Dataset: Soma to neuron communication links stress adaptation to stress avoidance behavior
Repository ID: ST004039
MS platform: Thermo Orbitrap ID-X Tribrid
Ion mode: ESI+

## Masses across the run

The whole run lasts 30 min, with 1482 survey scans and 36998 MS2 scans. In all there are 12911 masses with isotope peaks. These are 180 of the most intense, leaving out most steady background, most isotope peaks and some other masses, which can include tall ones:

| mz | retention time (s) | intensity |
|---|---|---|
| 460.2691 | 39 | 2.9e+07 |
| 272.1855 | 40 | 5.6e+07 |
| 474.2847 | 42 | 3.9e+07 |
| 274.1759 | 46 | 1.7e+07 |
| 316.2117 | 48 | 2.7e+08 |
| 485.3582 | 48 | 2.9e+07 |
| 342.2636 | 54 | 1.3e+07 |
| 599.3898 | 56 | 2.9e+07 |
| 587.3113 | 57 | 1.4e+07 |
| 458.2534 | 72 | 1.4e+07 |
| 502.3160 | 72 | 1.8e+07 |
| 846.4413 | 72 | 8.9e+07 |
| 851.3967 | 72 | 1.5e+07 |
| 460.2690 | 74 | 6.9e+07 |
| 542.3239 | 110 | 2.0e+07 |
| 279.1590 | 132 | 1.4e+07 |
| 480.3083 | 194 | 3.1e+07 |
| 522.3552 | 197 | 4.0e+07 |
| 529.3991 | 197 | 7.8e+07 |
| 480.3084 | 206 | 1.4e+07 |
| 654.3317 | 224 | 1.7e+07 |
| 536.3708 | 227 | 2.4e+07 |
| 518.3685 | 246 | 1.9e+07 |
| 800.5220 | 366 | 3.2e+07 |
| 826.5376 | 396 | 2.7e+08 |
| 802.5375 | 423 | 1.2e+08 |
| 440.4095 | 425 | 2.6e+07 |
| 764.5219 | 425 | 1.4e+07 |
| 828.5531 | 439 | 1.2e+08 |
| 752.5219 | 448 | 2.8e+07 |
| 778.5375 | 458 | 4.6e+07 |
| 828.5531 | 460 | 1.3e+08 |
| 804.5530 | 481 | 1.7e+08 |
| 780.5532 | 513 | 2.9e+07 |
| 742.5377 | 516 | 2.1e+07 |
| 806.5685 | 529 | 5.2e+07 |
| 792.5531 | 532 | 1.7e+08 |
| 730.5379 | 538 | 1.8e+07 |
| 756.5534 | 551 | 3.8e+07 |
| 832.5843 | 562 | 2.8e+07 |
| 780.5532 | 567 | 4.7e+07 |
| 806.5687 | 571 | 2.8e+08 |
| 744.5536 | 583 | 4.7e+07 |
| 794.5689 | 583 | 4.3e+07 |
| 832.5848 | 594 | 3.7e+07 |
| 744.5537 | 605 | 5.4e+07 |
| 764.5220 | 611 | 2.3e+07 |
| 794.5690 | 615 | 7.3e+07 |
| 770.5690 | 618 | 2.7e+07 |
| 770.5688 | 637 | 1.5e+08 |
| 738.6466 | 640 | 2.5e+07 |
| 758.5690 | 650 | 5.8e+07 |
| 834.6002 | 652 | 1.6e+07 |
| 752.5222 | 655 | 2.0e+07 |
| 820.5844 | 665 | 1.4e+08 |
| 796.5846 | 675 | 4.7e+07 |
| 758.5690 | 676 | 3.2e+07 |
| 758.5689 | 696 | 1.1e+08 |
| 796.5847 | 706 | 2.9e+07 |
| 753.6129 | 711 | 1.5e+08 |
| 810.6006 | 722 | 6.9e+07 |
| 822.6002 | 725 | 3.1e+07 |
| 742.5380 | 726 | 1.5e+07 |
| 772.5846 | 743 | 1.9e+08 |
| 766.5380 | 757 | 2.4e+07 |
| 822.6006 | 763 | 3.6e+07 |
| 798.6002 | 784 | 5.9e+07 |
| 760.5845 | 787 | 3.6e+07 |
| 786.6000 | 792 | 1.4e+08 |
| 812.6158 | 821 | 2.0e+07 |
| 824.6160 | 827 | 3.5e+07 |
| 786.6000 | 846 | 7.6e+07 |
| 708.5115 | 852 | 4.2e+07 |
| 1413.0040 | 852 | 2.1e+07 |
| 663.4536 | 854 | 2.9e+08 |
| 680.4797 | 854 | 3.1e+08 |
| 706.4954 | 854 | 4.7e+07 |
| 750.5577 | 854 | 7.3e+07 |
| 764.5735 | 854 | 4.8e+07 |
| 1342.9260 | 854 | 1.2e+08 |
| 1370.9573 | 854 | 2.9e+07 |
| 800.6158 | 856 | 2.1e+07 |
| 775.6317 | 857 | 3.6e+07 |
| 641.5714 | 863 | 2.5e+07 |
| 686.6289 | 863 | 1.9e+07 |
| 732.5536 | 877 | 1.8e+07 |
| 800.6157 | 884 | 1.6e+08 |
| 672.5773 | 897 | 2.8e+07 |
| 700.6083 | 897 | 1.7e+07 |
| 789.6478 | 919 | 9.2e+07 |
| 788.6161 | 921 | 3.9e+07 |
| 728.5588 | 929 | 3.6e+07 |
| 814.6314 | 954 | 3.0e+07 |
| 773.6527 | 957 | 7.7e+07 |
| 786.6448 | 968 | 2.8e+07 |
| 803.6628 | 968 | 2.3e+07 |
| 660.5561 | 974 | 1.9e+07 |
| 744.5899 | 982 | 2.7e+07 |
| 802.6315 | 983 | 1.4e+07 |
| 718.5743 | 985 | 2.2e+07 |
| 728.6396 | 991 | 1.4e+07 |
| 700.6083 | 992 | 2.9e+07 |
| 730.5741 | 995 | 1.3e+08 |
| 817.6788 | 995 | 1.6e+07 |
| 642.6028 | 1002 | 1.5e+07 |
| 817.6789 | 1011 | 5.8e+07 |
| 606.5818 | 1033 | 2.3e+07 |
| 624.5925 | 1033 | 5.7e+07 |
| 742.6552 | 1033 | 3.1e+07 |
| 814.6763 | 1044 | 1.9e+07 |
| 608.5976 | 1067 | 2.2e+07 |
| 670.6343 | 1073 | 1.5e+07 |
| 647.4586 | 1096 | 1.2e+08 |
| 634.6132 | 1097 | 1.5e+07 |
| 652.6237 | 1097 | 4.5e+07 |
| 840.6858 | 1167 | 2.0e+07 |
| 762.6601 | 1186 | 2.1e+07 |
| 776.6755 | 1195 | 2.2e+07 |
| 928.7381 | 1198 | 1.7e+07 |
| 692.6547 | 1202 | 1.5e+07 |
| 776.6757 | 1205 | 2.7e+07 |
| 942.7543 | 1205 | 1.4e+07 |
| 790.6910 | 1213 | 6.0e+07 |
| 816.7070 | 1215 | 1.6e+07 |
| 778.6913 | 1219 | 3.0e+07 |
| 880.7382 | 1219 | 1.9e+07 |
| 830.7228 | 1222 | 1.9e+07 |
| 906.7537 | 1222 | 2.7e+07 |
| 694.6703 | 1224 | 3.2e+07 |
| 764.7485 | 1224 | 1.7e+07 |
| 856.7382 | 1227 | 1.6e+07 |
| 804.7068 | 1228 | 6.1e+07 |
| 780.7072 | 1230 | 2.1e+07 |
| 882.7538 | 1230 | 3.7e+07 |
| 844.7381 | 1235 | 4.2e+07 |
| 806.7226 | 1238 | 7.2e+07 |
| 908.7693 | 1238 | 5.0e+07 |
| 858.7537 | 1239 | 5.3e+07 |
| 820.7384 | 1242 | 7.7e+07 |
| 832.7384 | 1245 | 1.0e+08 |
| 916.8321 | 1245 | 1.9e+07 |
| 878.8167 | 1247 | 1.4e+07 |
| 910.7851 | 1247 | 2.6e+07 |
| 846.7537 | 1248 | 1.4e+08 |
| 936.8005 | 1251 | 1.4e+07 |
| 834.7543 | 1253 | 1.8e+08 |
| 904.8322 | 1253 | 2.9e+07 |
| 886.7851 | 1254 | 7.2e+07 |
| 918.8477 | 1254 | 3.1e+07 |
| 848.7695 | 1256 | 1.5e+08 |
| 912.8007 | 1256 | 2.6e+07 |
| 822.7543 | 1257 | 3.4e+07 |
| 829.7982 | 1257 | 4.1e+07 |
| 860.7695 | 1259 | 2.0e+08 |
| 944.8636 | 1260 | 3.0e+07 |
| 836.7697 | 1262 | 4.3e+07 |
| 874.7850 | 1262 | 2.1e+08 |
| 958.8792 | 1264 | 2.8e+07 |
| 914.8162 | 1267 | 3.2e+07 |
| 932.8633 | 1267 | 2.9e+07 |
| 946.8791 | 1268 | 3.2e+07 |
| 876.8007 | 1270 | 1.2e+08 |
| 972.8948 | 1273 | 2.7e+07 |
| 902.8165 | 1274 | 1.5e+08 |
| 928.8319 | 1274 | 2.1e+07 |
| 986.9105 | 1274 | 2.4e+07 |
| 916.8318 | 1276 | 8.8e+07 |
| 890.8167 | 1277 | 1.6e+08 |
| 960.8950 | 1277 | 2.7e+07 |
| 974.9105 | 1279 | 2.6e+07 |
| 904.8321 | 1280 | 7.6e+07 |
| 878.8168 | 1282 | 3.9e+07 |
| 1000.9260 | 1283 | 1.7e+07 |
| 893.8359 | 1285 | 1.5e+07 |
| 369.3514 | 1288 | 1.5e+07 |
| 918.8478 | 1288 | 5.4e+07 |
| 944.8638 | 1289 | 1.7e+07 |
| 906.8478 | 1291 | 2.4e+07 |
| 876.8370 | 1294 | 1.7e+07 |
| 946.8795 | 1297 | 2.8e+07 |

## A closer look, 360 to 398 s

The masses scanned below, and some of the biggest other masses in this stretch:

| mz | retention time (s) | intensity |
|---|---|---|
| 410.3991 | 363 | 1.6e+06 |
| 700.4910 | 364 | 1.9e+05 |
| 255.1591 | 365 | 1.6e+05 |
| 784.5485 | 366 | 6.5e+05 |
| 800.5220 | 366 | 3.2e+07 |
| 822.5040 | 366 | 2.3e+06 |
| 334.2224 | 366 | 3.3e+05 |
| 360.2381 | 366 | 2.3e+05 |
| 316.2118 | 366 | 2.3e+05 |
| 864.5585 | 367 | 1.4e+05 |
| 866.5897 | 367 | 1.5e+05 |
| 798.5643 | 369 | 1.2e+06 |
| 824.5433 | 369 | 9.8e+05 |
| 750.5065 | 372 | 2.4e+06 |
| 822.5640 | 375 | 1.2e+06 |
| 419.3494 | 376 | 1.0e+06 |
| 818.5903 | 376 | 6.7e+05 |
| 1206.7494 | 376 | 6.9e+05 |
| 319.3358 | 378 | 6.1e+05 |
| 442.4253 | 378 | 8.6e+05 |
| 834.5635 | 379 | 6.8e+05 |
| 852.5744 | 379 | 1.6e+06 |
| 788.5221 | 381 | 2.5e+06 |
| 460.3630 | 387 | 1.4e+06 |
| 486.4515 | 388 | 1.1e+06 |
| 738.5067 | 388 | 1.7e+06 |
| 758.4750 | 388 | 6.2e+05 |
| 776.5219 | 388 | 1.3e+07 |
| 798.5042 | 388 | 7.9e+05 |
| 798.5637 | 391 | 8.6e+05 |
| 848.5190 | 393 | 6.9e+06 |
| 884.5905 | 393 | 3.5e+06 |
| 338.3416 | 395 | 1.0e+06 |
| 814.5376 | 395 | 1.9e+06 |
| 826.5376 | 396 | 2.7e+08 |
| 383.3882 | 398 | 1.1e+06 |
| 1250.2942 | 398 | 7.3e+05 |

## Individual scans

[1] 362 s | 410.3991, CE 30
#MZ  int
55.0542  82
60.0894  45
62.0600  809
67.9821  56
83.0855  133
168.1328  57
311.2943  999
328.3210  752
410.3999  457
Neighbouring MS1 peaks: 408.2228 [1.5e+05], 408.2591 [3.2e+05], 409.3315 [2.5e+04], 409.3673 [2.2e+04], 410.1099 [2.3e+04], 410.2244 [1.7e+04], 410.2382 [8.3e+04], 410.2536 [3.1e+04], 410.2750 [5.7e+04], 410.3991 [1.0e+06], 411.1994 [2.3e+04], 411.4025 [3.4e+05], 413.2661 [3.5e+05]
NAE 24:1, C26H51NO2, [M+H]+; N-acylethanolamine by its class-specific fragments.
Annotated peaks:
55.0542 = C4H7+
62.0600 = C2H8NO+
83.0855 = C6H11+
311.2943 = C20H39O2+
328.3210 = C20H42NO2+
410.3999 = C26H52NO2+ (precursor)

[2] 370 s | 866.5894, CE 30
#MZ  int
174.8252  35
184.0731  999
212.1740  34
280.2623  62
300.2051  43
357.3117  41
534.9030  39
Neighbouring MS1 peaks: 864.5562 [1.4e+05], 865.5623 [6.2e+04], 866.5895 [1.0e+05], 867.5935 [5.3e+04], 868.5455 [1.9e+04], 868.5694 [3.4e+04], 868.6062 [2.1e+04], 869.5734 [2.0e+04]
Likely formula C48H85NO10P ([M]+, ion C48H85NO10P+).
Annotated peaks:
184.0731 = C5H15NO4P+
280.2623 = C18H34NO+

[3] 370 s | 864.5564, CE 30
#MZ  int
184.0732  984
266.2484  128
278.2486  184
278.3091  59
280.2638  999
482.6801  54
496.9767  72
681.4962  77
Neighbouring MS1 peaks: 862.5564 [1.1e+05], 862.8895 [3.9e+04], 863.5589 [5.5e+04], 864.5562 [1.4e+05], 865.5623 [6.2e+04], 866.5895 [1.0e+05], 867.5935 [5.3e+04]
Formula only (level 4): ion C51H79NO8P+; adduct uncertain.
Annotated peaks:
184.0732 = C5H15NO4P+
280.2638 = C18H34NO+

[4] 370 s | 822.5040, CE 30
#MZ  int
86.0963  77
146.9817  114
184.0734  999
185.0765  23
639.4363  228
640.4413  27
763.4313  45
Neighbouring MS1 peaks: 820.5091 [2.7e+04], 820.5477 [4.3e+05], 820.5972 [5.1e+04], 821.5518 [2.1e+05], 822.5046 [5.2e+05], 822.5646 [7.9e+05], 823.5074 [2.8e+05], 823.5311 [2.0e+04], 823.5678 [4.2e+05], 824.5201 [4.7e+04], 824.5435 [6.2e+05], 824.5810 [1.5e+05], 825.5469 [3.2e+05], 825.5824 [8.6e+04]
Composition C46H74NNaO8P+; not identified further. Likely class: Glycerophospholipids.
Annotated peaks:
86.0963 = C5H12N+
146.9817 = C2H5NaO4P+
763.4313 = C43H65NaO8P+

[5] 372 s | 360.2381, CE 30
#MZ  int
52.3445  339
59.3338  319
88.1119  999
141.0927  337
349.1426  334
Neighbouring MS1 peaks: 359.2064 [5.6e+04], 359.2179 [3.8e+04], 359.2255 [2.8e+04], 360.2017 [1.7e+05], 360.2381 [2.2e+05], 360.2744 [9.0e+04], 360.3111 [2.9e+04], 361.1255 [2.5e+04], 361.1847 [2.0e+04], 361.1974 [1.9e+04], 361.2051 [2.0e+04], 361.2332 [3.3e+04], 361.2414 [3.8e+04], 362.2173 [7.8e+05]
Ion formula probably C18H34NO6+. This scan alone may not settle the call. Much of the strong signal is not assigned to this ion. The spectrum may be mixed.

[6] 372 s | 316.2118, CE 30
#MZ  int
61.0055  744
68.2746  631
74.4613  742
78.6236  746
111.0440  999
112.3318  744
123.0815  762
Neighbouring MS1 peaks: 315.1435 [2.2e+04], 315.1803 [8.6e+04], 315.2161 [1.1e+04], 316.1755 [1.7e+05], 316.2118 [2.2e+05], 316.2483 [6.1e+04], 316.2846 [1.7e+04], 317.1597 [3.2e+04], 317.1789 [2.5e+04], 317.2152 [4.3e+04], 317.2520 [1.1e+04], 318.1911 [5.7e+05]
Ion formula probably C16H30NO5+. Much of the strong signal is not assigned to this ion. The spectrum may be mixed.

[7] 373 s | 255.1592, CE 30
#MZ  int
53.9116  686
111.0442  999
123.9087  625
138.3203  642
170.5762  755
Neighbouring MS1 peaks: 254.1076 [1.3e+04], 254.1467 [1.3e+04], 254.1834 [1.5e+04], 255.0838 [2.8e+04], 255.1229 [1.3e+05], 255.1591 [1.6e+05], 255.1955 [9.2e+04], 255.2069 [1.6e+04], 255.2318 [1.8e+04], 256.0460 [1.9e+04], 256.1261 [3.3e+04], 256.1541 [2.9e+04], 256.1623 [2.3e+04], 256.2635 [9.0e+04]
Composition C14H23O4+; not identified further. This scan alone may not settle the call. Much of the strong signal is not assigned to this ion. The spectrum may be mixed.

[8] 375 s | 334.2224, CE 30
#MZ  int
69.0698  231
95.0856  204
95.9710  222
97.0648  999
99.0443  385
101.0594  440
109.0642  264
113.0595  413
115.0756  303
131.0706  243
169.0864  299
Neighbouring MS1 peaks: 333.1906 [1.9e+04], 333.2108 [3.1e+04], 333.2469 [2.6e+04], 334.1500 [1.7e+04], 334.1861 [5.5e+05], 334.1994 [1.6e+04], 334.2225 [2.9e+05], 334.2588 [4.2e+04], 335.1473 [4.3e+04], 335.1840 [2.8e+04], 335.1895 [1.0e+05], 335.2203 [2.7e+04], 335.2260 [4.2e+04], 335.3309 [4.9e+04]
Composition C16H32NO6+; not identified further.
Annotated peaks:
69.0698 = C5H9+
95.0856 = C7H11+
97.0648 = C6H9O+
99.0443 = C5H7O2+
101.0594 = C5H9O2+
109.0642 = C7H9O+
113.0595 = C6H9O2+
115.0756 = C6H11O2+
131.0706 = C6H11O3+
169.0864 = C9H13O3+

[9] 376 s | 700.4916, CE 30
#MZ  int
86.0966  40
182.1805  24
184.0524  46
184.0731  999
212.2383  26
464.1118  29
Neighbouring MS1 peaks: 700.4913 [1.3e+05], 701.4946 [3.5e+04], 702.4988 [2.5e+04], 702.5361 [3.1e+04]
Lipid: PC 30:3 (C38H70NO8P, [M+H]+).
Annotated peaks:
86.0966 = C5H12N+
184.0731 = C5H15NO4P+

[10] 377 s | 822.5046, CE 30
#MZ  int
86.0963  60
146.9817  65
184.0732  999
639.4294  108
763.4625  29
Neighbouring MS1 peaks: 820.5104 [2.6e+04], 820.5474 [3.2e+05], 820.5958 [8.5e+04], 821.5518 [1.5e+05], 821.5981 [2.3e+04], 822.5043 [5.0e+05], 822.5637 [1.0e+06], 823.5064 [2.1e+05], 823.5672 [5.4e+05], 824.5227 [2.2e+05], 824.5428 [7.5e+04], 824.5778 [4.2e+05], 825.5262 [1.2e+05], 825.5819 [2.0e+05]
Composition C46H74NNaO8P+; not identified further. Likely class: Glycerophospholipids.
Annotated peaks:
86.0963 = C5H12N+
146.9817 = C2H5NaO4P+

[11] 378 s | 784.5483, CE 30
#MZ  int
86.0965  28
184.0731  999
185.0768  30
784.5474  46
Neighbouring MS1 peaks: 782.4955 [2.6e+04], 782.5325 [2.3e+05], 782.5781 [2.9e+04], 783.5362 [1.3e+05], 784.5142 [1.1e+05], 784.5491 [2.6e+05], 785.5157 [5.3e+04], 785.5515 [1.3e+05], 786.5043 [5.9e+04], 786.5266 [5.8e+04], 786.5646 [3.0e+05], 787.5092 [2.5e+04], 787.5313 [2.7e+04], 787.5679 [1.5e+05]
Ion formula probably C43H79NO9P+.
Annotated peaks:
184.0731 = C5H15NO4P+
784.5474 = C43H79NO9P+ (precursor)

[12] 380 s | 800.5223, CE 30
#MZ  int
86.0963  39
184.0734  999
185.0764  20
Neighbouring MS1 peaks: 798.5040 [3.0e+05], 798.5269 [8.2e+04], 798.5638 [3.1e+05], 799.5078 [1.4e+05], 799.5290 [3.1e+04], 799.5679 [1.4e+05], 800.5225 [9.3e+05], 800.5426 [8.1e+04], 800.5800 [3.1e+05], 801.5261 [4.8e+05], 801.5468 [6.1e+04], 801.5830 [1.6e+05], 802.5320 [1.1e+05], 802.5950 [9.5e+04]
Likely formula C46H74NO8P ([M+H]+, ion C46H75NO8P+). Likely class: Glycerophospholipids.
Annotated peaks:
184.0734 = C5H15NO4P+

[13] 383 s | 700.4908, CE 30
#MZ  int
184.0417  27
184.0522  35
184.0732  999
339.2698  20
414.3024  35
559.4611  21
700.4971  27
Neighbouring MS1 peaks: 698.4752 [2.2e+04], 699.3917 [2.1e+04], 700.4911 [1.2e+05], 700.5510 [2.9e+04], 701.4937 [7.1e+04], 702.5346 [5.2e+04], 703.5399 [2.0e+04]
Lipid: PC 30:3 (C38H70NO8P, [M+H]+).
Annotated peaks:
184.0732 = C5H15NO4P+
700.4971 = C38H71NO8P+ (precursor)

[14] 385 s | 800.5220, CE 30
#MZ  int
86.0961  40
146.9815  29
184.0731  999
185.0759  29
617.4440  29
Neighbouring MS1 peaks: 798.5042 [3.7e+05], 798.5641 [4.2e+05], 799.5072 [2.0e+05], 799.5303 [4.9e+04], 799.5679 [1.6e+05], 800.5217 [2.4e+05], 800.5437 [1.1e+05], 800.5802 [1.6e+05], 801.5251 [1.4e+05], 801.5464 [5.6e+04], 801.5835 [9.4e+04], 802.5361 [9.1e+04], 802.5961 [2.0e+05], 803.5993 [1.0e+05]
Likely formula C46H74NO8P ([M+H]+, ion C46H75NO8P+). Likely class: Glycerophospholipids.
Annotated peaks:
184.0731 = C5H15NO4P+

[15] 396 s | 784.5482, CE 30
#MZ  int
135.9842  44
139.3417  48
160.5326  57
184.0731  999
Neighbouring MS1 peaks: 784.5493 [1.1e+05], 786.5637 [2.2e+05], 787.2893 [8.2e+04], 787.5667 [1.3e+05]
Ion formula probably C43H79NO9P+.
Annotated peaks:
184.0731 = C5H15NO4P+

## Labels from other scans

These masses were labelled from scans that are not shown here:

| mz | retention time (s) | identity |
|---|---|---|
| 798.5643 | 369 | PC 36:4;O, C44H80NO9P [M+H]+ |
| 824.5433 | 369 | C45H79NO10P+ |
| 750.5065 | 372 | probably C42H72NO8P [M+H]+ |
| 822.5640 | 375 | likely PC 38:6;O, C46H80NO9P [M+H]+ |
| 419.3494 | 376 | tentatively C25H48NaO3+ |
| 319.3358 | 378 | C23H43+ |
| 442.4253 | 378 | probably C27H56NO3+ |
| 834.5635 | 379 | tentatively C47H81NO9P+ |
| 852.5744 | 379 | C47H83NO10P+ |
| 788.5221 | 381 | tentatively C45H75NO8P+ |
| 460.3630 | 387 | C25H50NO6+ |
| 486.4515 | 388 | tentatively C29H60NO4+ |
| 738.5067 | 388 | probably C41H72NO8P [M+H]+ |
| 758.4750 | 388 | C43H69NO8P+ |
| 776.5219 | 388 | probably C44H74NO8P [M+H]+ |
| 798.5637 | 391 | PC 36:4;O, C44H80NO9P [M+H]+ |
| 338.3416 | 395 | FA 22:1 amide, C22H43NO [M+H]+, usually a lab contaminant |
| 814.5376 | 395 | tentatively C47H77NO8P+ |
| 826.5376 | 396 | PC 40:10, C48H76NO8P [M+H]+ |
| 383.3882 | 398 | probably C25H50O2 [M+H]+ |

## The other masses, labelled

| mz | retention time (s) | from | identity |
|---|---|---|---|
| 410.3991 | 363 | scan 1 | NAE 24:1, C26H51NO2 [M+H]+ |
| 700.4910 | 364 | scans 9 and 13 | PC 30:3, C38H70NO8P [M+H]+ |
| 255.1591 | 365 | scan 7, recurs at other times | probably C14H23O4+ (the spectrum may be mixed) (perhaps background, or a peak's tail) |
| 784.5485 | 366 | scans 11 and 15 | tentatively C43H79NO9P+ |
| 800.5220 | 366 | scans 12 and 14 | probably C46H74NO8P [M+H]+ |
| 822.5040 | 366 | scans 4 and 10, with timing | probably [M+Na]+ of the molecule that gives 800.5220 (C46H74NO8P) |
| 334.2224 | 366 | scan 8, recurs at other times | C16H32NO6+ (perhaps background, or a peak's tail) |
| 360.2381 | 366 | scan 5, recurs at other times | tentatively C18H34NO6+ (the spectrum may be mixed) (perhaps background, or a peak's tail) |
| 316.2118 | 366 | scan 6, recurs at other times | tentatively C16H30NO5+ (the spectrum may be mixed) (perhaps background, or a peak's tail) |
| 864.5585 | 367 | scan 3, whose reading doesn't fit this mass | unlabelled |
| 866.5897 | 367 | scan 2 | probably C48H85NO10P [M]+ |
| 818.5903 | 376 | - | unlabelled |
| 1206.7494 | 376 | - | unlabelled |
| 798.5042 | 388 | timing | probably [M+Na]+ of the molecule that gives 776.5219 (C44H74NO8P) |
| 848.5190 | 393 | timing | probably [M+Na]+ of the molecule that gives 826.5376 (PC 40:10) |
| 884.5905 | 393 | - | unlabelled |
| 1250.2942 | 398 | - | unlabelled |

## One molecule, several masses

- At 366 s, 2 masses probably come from one molecule, C46H74NO8P: 800.5220 [M+H]+ and 822.5040 [M+Na]+.
- At 388 s, 2 masses probably come from one molecule, C44H74NO8P: 776.5219 [M+H]+ and 798.5042 [M+Na]+.
- At 396 s, 2 masses probably come from one molecule, PC 40:10 (C48H76NO8P): 826.5376 [M+H]+ and 848.5190 [M+Na]+.